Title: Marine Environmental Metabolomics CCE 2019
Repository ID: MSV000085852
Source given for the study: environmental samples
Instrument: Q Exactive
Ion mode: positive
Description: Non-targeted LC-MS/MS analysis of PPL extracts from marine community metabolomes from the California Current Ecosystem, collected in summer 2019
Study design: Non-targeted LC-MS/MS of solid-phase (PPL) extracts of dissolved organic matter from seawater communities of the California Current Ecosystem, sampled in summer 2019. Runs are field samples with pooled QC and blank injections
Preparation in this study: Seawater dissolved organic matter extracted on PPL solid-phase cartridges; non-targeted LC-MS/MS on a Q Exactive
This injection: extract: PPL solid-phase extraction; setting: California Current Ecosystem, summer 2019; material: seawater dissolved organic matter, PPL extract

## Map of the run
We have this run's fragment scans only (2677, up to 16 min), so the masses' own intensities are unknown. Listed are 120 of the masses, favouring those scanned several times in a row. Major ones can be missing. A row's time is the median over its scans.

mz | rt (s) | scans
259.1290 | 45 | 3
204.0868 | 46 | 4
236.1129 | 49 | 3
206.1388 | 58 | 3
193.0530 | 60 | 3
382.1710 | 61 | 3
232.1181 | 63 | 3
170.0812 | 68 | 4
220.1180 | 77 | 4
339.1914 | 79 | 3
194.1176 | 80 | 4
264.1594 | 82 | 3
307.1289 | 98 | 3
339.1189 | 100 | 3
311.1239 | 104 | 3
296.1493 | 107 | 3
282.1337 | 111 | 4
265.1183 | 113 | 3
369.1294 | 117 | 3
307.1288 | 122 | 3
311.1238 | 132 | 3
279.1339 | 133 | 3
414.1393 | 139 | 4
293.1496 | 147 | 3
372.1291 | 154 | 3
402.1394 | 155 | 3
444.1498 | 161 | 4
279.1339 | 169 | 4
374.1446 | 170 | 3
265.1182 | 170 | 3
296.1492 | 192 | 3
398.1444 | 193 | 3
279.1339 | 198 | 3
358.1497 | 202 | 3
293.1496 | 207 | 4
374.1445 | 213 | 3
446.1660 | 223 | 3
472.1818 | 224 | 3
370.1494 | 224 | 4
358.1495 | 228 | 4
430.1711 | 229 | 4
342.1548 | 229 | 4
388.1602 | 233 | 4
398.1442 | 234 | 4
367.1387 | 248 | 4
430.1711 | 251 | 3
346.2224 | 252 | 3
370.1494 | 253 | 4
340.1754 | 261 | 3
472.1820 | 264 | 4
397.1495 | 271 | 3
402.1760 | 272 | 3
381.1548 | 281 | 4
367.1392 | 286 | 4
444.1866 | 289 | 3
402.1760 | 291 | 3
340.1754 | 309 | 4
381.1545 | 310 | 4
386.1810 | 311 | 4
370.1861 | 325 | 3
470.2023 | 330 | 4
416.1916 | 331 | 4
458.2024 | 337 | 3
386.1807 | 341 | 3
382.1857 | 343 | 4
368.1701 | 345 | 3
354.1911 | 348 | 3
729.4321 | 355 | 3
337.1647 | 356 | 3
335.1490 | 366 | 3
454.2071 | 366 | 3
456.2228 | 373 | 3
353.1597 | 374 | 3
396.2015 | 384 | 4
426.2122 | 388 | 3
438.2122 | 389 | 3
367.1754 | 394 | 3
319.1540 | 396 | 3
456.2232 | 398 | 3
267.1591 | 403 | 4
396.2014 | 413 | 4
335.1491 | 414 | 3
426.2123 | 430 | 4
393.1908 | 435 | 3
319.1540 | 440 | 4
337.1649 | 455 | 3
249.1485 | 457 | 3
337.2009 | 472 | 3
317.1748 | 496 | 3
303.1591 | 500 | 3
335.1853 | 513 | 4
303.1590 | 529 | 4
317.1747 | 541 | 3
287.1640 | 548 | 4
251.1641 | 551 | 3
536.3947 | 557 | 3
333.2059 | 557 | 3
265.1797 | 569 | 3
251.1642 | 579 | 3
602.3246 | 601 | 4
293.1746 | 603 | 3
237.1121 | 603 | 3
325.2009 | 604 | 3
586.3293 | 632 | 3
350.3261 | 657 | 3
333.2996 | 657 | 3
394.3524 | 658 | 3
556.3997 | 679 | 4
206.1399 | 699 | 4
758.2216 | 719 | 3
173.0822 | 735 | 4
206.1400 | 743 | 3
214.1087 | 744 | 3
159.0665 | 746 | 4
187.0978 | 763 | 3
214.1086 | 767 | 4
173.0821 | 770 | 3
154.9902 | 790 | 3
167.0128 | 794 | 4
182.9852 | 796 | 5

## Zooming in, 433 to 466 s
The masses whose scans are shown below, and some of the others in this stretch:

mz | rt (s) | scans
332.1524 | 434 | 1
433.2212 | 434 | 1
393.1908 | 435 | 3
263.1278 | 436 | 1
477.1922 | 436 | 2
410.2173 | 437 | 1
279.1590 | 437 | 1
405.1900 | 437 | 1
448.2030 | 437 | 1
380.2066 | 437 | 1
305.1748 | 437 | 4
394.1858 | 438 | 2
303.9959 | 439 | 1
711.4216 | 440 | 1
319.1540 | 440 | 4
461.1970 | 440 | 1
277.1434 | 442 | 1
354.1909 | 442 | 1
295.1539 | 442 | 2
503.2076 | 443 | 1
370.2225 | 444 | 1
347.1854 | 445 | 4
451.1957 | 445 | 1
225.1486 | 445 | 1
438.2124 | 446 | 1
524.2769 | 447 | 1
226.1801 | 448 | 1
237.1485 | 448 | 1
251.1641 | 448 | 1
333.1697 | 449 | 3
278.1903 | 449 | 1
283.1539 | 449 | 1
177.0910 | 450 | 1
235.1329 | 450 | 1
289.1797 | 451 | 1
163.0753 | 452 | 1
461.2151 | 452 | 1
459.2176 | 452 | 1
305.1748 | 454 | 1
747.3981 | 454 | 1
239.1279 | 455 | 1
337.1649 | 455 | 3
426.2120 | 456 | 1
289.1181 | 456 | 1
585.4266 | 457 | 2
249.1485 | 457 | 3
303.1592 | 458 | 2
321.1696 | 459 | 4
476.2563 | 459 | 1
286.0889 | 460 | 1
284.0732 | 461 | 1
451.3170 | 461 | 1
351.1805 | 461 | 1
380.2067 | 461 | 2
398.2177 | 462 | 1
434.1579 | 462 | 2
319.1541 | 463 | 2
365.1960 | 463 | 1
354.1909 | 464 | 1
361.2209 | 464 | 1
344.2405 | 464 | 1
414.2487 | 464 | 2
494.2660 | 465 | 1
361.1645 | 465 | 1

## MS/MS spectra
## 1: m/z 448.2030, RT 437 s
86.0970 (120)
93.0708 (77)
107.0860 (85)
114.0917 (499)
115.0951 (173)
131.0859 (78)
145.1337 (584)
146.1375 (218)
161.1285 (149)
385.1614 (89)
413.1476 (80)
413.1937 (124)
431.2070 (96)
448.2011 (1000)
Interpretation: By mass alone: 161.1285 C7H17N2O2+, 145.1337 C7H17N2O+, 131.0859 C10H11+, 114.0917 C6H12NO+, 107.0860 C8H11+, 86.0970 C5H12N+. Often a marker: 86.0970 (leucine or isoleucine immonium); isomers are possible.

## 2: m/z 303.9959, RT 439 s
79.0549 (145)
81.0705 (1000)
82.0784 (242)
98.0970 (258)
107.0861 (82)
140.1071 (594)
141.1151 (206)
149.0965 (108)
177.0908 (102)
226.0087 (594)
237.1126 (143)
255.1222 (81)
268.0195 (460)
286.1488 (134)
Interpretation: C12H12Cl2NO2S+; most likely C12H11Cl2NO2S as [M+H]+. No structure assigned. Confidence 0.72.
Peak assignments:
  268.0195 C12H11ClNO2S+ loss of HCl
  226.0087 C10H9ClNOS+ loss of C2H3ClO
  107.0861 C8H11+
  81.0705 C6H9+
  79.0549 C6H7+

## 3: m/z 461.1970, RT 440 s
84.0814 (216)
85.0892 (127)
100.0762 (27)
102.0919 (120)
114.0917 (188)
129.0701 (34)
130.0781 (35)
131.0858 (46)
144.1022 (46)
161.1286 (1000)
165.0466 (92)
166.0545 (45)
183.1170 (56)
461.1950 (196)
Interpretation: By mass alone: 161.1286 C7H17N2O2+, 114.0917 C6H12NO+, 102.0919 C5H12NO+.

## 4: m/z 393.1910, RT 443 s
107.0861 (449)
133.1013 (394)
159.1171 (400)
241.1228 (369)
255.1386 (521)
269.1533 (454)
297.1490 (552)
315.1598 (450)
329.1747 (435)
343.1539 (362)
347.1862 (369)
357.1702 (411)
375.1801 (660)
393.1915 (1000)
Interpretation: C21H29O7+; most likely C21H28O7 as [M+H]+. No structure assigned. Confidence 0.73.
Peak assignments:
  393.1915 C21H29O7+ precursor
  375.1801 C21H27O6+ loss of H2O
  357.1702 C21H25O5+ loss of 2 H2O
  347.1862 C20H27O5+ loss of CH2O2
  343.1539 C20H23O5+
  329.1747 C20H25O4+ loss of CH2O2 + H2O
  315.1598 C19H23O4+ loss of C2H6O3
  297.1490 C19H21O3+
  269.1533 C18H21O2+
  255.1386 C17H19O2+
  241.1228 C16H17O2+
  159.1171 C12H15+
  107.0861 C8H11+

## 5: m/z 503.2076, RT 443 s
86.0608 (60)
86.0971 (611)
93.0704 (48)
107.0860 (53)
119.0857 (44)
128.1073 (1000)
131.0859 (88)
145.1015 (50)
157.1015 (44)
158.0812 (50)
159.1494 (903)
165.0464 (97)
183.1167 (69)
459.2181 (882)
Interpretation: Candidate ion formulas, none certain: C18H35N2O14+, score 0.13. Mass differences fit CO2 to 459.2181. By mass alone: 159.1494 C8H19N2O+, 131.0859 C10H11+, 128.1073 C7H14NO+, 107.0860 C8H11+.

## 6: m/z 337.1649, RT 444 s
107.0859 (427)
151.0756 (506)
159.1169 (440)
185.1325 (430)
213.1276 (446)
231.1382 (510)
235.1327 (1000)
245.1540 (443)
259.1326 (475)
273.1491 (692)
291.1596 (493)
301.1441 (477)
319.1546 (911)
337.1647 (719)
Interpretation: Ion formula C18H25O6+; adduct and structure open. Confidence 1.00.
Peak assignments:
  337.1647 C18H25O6+ precursor
  319.1546 C18H23O5+ loss of H2O
  301.1441 C18H21O4+ loss of 2 H2O
  291.1596 C17H23O4+ loss of CH2O2
  273.1491 C17H21O3+ loss of CH2O2 + H2O
  259.1326 C16H19O3+ loss of C2H6O3
  245.1540 C16H21O2+ loss of C2H4O4
  235.1327 C14H19O3+
  231.1382 C15H19O2+
  213.1276 C15H17O+
  185.1325 C14H17+
  159.1169 C12H15+
  151.0756 C9H11O2+
  107.0859 C8H11+

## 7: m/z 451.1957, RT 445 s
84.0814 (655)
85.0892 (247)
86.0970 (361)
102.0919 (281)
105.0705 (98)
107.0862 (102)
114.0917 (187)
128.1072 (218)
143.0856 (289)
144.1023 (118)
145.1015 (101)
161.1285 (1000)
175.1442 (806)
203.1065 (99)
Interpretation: By mass alone: 161.1285 C7H17N2O2+, 144.1023 C7H14NO2+, 143.0856 C11H11+, 128.1072 C7H14NO+, 114.0917 C6H12NO+, 107.0862 C8H11+, 105.0705 C8H9+, 102.0919 C5H12NO+, 86.0970 C5H12N+. Often a marker: 86.0970 (leucine or isoleucine immonium); isomers are possible.

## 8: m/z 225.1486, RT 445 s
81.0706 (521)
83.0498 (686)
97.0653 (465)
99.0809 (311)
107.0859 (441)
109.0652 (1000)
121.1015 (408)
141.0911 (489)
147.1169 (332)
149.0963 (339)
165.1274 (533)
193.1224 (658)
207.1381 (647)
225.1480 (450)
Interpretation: C13H21O3+; most likely C13H20O3 as [M+H]+. No structure assigned. Confidence 0.95.
Peak assignments:
  225.1480 C13H21O3+ precursor
  207.1381 C13H19O2+ loss of H2O
  193.1224 C12H17O2+ loss of CH4O
  165.1274 C11H17O+ loss of C2H4O2
  149.0963 C10H13O+ loss of C3H8O2
  147.1169 C11H15+ loss of C2H6O3
  141.0911 C8H13O2+ loss of C5H8O
  121.1015 C9H13+
  109.0652 C7H9O+
  107.0859 C8H11+
  99.0809 C6H11O+
  97.0653 C6H9O+
  83.0498 C5H7O+
  81.0706 C6H9+

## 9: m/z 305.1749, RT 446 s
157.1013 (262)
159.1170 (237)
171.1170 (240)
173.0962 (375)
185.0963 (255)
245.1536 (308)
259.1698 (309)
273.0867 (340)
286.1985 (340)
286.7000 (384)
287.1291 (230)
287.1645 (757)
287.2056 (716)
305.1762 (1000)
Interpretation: Ion formula C18H25O4+; adduct and structure open. Confidence 0.97.
Peak assignments:
  305.1762 C18H25O4+ precursor
  287.1645 C18H23O3+ loss of H2O
  259.1698 C17H23O2+ loss of CH2O2
  245.1536 C16H21O2+ loss of C2H4O2
  185.0963 C13H13O+
  173.0962 C12H13O+
  171.1170 C13H15+
  159.1170 C12H15+

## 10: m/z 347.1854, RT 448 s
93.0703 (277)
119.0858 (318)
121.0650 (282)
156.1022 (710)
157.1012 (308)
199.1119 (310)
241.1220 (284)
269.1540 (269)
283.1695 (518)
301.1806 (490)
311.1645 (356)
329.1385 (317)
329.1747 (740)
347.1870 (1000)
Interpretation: Ion formula C20H27O5+; adduct and structure open. Confidence 1.00.
Peak assignments:
  347.1870 C20H27O5+ precursor
  329.1747 C20H25O4+ loss of H2O
  311.1645 C20H23O3+ loss of 2 H2O
  301.1806 C19H25O3+ loss of CH2O2
  283.1695 C19H23O2+ loss of CH2O2 + H2O
  269.1540 C18H21O2+ loss of C2H6O3
  241.1220 C16H17O2+
  199.1119 C14H15O+
  121.0650 C8H9O+
  119.0858 C9H11+
  93.0703 C7H9+

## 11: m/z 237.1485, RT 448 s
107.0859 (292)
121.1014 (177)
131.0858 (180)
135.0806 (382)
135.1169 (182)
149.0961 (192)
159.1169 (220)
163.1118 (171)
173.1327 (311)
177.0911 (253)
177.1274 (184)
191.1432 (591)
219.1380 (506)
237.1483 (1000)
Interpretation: C14H21O3+; most likely C14H20O3 as [M+H]+. No structure assigned. Confidence 0.80.
Peak assignments:
  237.1483 C14H21O3+ precursor
  219.1380 C14H19O2+ loss of H2O
  191.1432 C13H19O+ loss of CH2O2
  177.1274 C12H17O+ loss of C2H4O2
  177.0911 C11H13O2+ loss of C3H8O
  173.1327 C13H17+ loss of CH2O2 + H2O
  163.1118 C11H15O+ loss of C3H6O2
  159.1169 C12H15+ loss of C2H6O3
  149.0961 C10H13O+ loss of C4H8O2
  135.1169 C10H15+
  135.0806 C9H11O+
  131.0858 C10H11+
  121.1014 C9H13+
  107.0859 C8H11+

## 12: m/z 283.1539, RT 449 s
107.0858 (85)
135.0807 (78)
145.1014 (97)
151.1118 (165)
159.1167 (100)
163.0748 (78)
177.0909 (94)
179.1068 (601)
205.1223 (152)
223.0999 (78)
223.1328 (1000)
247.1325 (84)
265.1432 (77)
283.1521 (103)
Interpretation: C15H23O5+; most likely C15H22O5 as [M+H]+. No structure assigned. Confidence 0.94.
Peak assignments:
  283.1521 C15H23O5+ precursor
  265.1432 C15H21O4+ loss of H2O
  247.1325 C15H19O3+ loss of 2 H2O
  223.1328 C13H19O3+ loss of C2H4O2
  205.1223 C13H17O2+ loss of C2H6O3
  179.1068 C11H15O2+
  177.0909 C11H13O2+
  163.0748 C10H11O2+
  159.1167 C12H15+
  151.1118 C10H15O+
  135.0807 C9H11O+
  107.0858 C8H11+

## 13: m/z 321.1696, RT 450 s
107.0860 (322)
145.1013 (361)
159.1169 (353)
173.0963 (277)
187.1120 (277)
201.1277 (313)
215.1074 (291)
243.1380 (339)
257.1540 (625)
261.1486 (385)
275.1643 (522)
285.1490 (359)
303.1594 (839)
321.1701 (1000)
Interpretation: C18H25O5+; most likely C18H24O5 as [M+H]+. No structure assigned. Confidence 0.88.
Peak assignments:
  321.1701 C18H25O5+ precursor
  303.1594 C18H23O4+ loss of H2O
  285.1490 C18H21O3+ loss of 2 H2O
  275.1643 C17H23O3+ loss of CH2O2
  261.1486 C16H21O3+ loss of C2H4O2
  257.1540 C17H21O2+ loss of CH2O2 + H2O
  243.1380 C16H19O2+ loss of C2H6O3
  215.1074 C14H15O2+
  201.1277 C14H17O+
  187.1120 C13H15O+
  173.0963 C12H13O+
  159.1169 C12H15+
  107.0860 C8H11+

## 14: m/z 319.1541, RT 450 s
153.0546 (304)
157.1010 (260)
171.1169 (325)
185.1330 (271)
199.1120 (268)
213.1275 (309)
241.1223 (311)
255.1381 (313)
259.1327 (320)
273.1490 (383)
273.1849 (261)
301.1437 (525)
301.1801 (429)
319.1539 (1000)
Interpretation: Ion formula C18H23O5+; adduct and structure open. Confidence 1.00.
Peak assignments:
  319.1539 C18H23O5+ precursor
  301.1437 C18H21O4+ loss of H2O
  273.1490 C17H21O3+ loss of CH2O2
  259.1327 C16H19O3+ loss of C2H4O2
  255.1381 C17H19O2+ loss of CH2O2 + H2O
  241.1223 C16H17O2+ loss of C2H6O3
  213.1275 C15H17O+
  199.1120 C14H15O+
  185.1330 C14H17+
  171.1169 C13H15+
  153.0546 C8H9O3+

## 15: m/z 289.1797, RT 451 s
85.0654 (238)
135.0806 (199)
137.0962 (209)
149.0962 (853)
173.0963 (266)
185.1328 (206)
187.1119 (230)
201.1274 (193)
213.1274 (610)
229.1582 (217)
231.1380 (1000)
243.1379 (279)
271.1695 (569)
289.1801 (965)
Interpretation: Ion formula C18H25O3+; adduct and structure open. Confidence 1.00.
Peak assignments:
  289.1801 C18H25O3+ precursor
  271.1695 C18H23O2+ loss of H2O
  243.1379 C16H19O2+ loss of C2H6O
  231.1380 C15H19O2+ loss of C3H6O
  229.1582 C16H21O+ loss of C2H4O2
  213.1274 C15H17O+ loss of C3H8O2
  201.1274 C14H17O+ loss of C4H8O2
  187.1119 C13H15O+
  185.1328 C14H17+
  173.0963 C12H13O+
  149.0962 C10H13O+
  137.0962 C9H13O+
  135.0806 C9H11O+
  85.0654 C5H9O+

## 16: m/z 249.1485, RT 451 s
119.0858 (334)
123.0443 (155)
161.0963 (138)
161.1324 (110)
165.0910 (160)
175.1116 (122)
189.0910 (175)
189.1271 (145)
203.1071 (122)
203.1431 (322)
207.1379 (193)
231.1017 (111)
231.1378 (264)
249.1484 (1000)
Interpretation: Ion formula C15H21O3+; adduct and structure open. Confidence 1.00.
Peak assignments:
  249.1484 C15H21O3+ precursor
  231.1378 C15H19O2+ loss of H2O
  207.1379 C13H19O2+ loss of C2H2O
  203.1431 C14H19O+ loss of CH2O2
  203.1071 C13H15O2+ loss of C2H6O
  189.1271 C13H17O+ loss of C2H4O2
  189.0910 C12H13O2+ loss of C3H8O
  175.1116 C12H15O+ loss of C3H6O2
  165.0910 C10H13O2+ loss of C5H8O
  161.1324 C12H17+ loss of C3H4O3
  161.0963 C11H13O+ loss of C4H8O2
  123.0443 C7H7O2+
  119.0858 C9H11+

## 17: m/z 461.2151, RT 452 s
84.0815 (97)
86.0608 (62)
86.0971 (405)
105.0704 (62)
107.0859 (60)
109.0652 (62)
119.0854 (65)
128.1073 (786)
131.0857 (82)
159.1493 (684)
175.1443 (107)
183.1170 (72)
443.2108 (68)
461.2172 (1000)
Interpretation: By mass alone: 159.1493 C8H19N2O+, 131.0857 C10H11+, 128.1073 C7H14NO+, 119.0854 C9H11+, 109.0652 C7H9O+, 107.0859 C8H11+, 105.0704 C8H9+.

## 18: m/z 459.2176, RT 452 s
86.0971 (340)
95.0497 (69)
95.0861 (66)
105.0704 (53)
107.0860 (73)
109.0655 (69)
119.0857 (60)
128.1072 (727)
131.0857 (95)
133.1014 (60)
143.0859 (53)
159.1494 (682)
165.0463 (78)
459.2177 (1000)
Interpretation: Candidate ion formulas, none certain: C30H27N4O+, score 0.45; C17H35N2O12+, score 0.17. By mass alone: 159.1494 C8H19N2O+, 143.0859 C11H11+, 131.0857 C10H11+, 128.1072 C7H14NO+, 119.0857 C9H11+, 109.0655 C7H9O+, 107.0860 C8H11+, 105.0704 C8H9+, 95.0861 C7H11+, 95.0497 C6H7O+, 86.0971 C5H12N+. Often a marker: 86.0971 (leucine or isoleucine immonium); isomers are possible.

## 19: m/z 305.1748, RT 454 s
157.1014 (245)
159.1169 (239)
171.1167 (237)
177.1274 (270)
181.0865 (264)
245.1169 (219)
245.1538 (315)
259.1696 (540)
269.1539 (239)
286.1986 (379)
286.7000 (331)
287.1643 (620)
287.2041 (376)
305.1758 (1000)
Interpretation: Ion formula C18H25O4+; adduct and structure open. Confidence 1.00.
Peak assignments:
  305.1758 C18H25O4+ precursor
  287.1643 C18H23O3+ loss of H2O
  269.1539 C18H21O2+ loss of 2 H2O
  259.1696 C17H23O2+ loss of CH2O2
  245.1538 C16H21O2+ loss of C2H4O2
  245.1169 C15H17O3+ loss of C3H8O
  181.0865 C10H13O3+
  177.1274 C12H17O+
  171.1167 C13H15+
  159.1169 C12H15+

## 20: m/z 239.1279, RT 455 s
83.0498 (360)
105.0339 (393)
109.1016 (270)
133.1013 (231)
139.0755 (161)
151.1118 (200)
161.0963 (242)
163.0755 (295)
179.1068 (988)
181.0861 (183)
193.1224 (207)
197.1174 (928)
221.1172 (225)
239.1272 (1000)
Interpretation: C13H19O4+; most likely C13H18O4 as [M+H]+. No structure assigned. Confidence 0.97.
Peak assignments:
  239.1272 C13H19O4+ precursor
  221.1172 C13H17O3+ loss of H2O
  197.1174 C11H17O3+ loss of C2H2O
  193.1224 C12H17O2+ loss of CH2O2
  181.0861 C10H13O3+ loss of C3H6O
  179.1068 C11H15O2+ loss of C2H4O2
  163.0755 C10H11O2+ loss of C3H8O2
  161.0963 C11H13O+ loss of C2H6O3
  151.1118 C10H15O+ loss of C3H4O3
  139.0755 C8H11O2+
  109.1016 C8H13+
  105.0339 C7H5O+
  83.0498 C5H7O+

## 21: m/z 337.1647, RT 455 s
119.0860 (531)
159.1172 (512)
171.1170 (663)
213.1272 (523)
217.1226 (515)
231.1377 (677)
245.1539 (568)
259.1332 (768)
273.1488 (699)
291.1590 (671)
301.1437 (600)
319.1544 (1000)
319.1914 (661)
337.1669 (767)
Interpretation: Ion formula C18H25O6+; adduct and structure open. Confidence 1.00.
Peak assignments:
  337.1669 C18H25O6+ precursor
  319.1544 C18H23O5+ loss of H2O
  301.1437 C18H21O4+ loss of 2 H2O
  291.1590 C17H23O4+ loss of CH2O2
  273.1488 C17H21O3+ loss of CH2O2 + H2O
  259.1332 C16H19O3+ loss of C2H6O3
  245.1539 C16H21O2+ loss of C2H4O4
  231.1377 C15H19O2+
  217.1226 C14H17O2+
  213.1272 C15H17O+
  171.1170 C13H15+
  159.1172 C12H15+
  119.0860 C9H11+

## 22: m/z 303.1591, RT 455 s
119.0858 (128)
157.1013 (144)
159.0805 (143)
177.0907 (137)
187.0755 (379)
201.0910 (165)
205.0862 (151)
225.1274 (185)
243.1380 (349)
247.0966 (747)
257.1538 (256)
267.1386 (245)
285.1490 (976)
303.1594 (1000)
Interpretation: Ion formula C18H23O4+; adduct and structure open. Confidence 1.00.
Peak assignments:
  303.1594 C18H23O4+ precursor
  285.1490 C18H21O3+ loss of H2O
  267.1386 C18H19O2+ loss of 2 H2O
  257.1538 C17H21O2+ loss of CH2O2
  247.0966 C14H15O4+ loss of C4H8
  243.1380 C16H19O2+ loss of C2H4O2
  225.1274 C16H17O+ loss of C2H6O3
  205.0862 C12H13O3+ loss of C6H10O
  201.0910 C13H13O2+
  187.0755 C12H11O2+
  177.0907 C11H13O2+
  159.0805 C11H11O+
  119.0858 C9H11+

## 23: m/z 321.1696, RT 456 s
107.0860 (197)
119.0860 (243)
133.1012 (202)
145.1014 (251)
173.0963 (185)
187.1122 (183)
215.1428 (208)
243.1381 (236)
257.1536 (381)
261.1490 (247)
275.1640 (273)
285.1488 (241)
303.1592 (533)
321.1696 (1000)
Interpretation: C18H25O5+; most likely C18H24O5 as [M+H]+. No structure assigned. Confidence 0.88.
Peak assignments:
  321.1696 C18H25O5+ precursor
  303.1592 C18H23O4+ loss of H2O
  285.1488 C18H21O3+ loss of 2 H2O
  275.1640 C17H23O3+ loss of CH2O2
  261.1490 C16H21O3+ loss of C2H4O2
  257.1536 C17H21O2+ loss of CH2O2 + H2O
  243.1381 C16H19O2+ loss of C2H6O3
  215.1428 C15H19O+
  187.1122 C13H15O+
  173.0963 C12H13O+
  119.0860 C9H11+
  107.0860 C8H11+

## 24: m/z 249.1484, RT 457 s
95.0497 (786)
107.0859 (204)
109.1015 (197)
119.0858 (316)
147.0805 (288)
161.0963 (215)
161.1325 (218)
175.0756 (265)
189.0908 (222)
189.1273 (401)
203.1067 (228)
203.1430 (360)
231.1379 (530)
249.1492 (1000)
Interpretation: Ion formula C15H21O3+; adduct and structure open. Confidence 1.00. Class: Prenol lipids.
Peak assignments:
  249.1492 C15H21O3+ precursor
  231.1379 C15H19O2+ loss of H2O
  203.1430 C14H19O+ loss of CH2O2
  203.1067 C13H15O2+ loss of C2H6O
  189.1273 C13H17O+ loss of C2H4O2
  189.0908 C12H13O2+ loss of C3H8O
  175.0756 C11H11O2+ loss of C4H10O
  161.1325 C12H17+ loss of C3H4O3
  161.0963 C11H13O+ loss of C4H8O2
  147.0805 C10H11O+
  119.0858 C9H11+
  109.1015 C8H13+
  107.0859 C8H11+
  95.0497 C6H7O+

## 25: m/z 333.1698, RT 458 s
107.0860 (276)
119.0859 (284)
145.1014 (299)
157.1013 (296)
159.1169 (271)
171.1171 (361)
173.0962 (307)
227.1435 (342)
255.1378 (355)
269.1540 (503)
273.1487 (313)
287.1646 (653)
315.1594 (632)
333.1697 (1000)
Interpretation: Ion formula C19H25O5+; adduct and structure open. Confidence 1.00.
Peak assignments:
  333.1697 C19H25O5+ precursor
  315.1594 C19H23O4+ loss of H2O
  287.1646 C18H23O3+ loss of CH2O2
  273.1487 C17H21O3+ loss of C2H4O2
  269.1540 C18H21O2+ loss of CH2O2 + H2O
  255.1378 C17H19O2+ loss of C2H6O3
  227.1435 C16H19O+
  173.0962 C12H13O+
  171.1171 C13H15+
  159.1169 C12H15+
  119.0859 C9H11+
  107.0860 C8H11+

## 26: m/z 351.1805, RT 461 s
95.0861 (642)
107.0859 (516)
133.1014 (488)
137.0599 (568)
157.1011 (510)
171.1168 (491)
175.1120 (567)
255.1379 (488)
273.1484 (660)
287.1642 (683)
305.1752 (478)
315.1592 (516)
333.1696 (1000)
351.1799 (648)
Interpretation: Ion formula C19H27O6+; adduct and structure open. Confidence 1.00.
Peak assignments:
  351.1799 C19H27O6+ precursor
  333.1696 C19H25O5+ loss of H2O
  315.1592 C19H23O4+ loss of 2 H2O
  305.1752 C18H25O4+ loss of CH2O2
  287.1642 C18H23O3+ loss of CH2O2 + H2O
  273.1484 C17H21O3+ loss of C2H6O3
  255.1379 C17H19O2+
  175.1120 C12H15O+
  171.1168 C13H15+
  137.0599 C8H9O2+
  107.0859 C8H11+
  95.0861 C7H11+

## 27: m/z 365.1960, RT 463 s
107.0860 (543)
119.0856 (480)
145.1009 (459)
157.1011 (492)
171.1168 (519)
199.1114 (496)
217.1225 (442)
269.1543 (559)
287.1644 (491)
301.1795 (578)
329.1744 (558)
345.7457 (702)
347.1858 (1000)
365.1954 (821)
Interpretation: C20H29O6+; most likely C20H28O6 as [M+H]+. No structure assigned. Confidence 0.91.
Peak assignments:
  365.1954 C20H29O6+ precursor
  347.1858 C20H27O5+ loss of H2O
  329.1744 C20H25O4+ loss of 2 H2O
  301.1795 C19H25O3+ loss of CH2O2 + H2O
  287.1644 C18H23O3+ loss of C2H6O3
  269.1543 C18H21O2+
  217.1225 C14H17O2+
  199.1114 C14H15O+
  171.1168 C13H15+
  119.0856 C9H11+
  107.0860 C8H11+

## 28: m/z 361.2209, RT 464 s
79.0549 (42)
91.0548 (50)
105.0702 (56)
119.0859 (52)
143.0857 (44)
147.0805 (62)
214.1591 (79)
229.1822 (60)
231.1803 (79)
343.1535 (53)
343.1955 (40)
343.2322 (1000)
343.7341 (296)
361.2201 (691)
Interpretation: By mass alone: 119.0859 C9H11+, 105.0702 C8H9+, 91.0548 C7H7+.

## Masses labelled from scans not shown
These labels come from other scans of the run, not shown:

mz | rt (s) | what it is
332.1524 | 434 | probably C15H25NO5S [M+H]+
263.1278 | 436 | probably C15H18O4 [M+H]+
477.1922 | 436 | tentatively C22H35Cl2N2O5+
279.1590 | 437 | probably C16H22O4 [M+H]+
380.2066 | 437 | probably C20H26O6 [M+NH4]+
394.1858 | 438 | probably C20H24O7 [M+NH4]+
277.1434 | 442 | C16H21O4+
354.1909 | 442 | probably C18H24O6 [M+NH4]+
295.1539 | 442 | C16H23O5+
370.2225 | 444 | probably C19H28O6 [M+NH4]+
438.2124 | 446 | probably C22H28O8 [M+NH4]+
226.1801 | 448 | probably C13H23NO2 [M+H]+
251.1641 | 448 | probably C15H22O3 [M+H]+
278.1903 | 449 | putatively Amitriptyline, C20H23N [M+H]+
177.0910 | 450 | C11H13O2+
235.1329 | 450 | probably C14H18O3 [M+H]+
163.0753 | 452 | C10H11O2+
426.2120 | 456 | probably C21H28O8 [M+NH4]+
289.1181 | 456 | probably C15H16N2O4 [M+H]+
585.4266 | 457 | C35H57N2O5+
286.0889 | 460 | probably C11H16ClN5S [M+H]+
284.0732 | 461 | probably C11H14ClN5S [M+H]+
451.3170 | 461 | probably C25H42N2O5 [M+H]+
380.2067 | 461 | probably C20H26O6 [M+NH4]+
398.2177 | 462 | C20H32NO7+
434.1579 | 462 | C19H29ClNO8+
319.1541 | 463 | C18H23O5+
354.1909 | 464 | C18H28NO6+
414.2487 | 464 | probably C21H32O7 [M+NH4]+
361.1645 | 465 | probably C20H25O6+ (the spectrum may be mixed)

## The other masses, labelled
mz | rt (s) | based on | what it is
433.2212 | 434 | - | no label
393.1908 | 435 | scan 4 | probably C21H28O7 [M+H]+
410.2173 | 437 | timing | probably [M+NH4]+ of the molecule that gives 393.1908 (C21H28O7)
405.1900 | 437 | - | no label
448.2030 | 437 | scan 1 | no label
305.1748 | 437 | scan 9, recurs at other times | C18H25O4+ (perhaps background, or a peak's tail)
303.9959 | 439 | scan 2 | probably C12H11Cl2NO2S [M+H]+
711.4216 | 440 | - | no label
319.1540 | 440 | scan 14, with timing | probably [M+H-H2O]+ of the molecule that gives 354.1909 (C18H24O6)
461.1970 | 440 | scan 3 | no label
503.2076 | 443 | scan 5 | no label
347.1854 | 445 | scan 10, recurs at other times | C20H27O5+ (perhaps background, or a peak's tail)
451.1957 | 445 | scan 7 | no label
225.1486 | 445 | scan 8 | probably C13H20O3 [M+H]+
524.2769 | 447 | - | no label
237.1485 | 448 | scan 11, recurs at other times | probably C14H20O3 [M+H]+ (perhaps background, or a peak's tail)
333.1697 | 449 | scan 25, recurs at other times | C19H25O5+ (perhaps background, or a peak's tail)
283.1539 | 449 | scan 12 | probably C15H22O5 [M+H]+
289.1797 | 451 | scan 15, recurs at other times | C18H25O3+ (perhaps background, or a peak's tail)
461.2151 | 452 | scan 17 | no label
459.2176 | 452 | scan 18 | no label
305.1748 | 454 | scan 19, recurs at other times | C18H25O4+ (perhaps background, or a peak's tail)
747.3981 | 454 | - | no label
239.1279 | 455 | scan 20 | probably C13H18O4 [M+H]+
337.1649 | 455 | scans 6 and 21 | C18H25O6+
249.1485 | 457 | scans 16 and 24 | C15H21O3+
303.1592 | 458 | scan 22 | C18H23O4+
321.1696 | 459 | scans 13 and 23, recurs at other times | probably C18H24O5 [M+H]+ (perhaps background, or a peak's tail)
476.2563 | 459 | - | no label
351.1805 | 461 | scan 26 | C19H27O6+
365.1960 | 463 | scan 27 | probably C20H28O6 [M+H]+
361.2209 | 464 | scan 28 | no label
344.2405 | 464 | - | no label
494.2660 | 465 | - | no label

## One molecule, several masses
- At 435 s, 2 masses probably come from one molecule, C21H28O7: 393.1908 [M+H]+ and 410.2173 [M+NH4]+.
- At 442 s, 2 masses probably come from one molecule, C18H24O6: 354.1909 [M+NH4]+ and 319.1540 [M+H-H2O]+.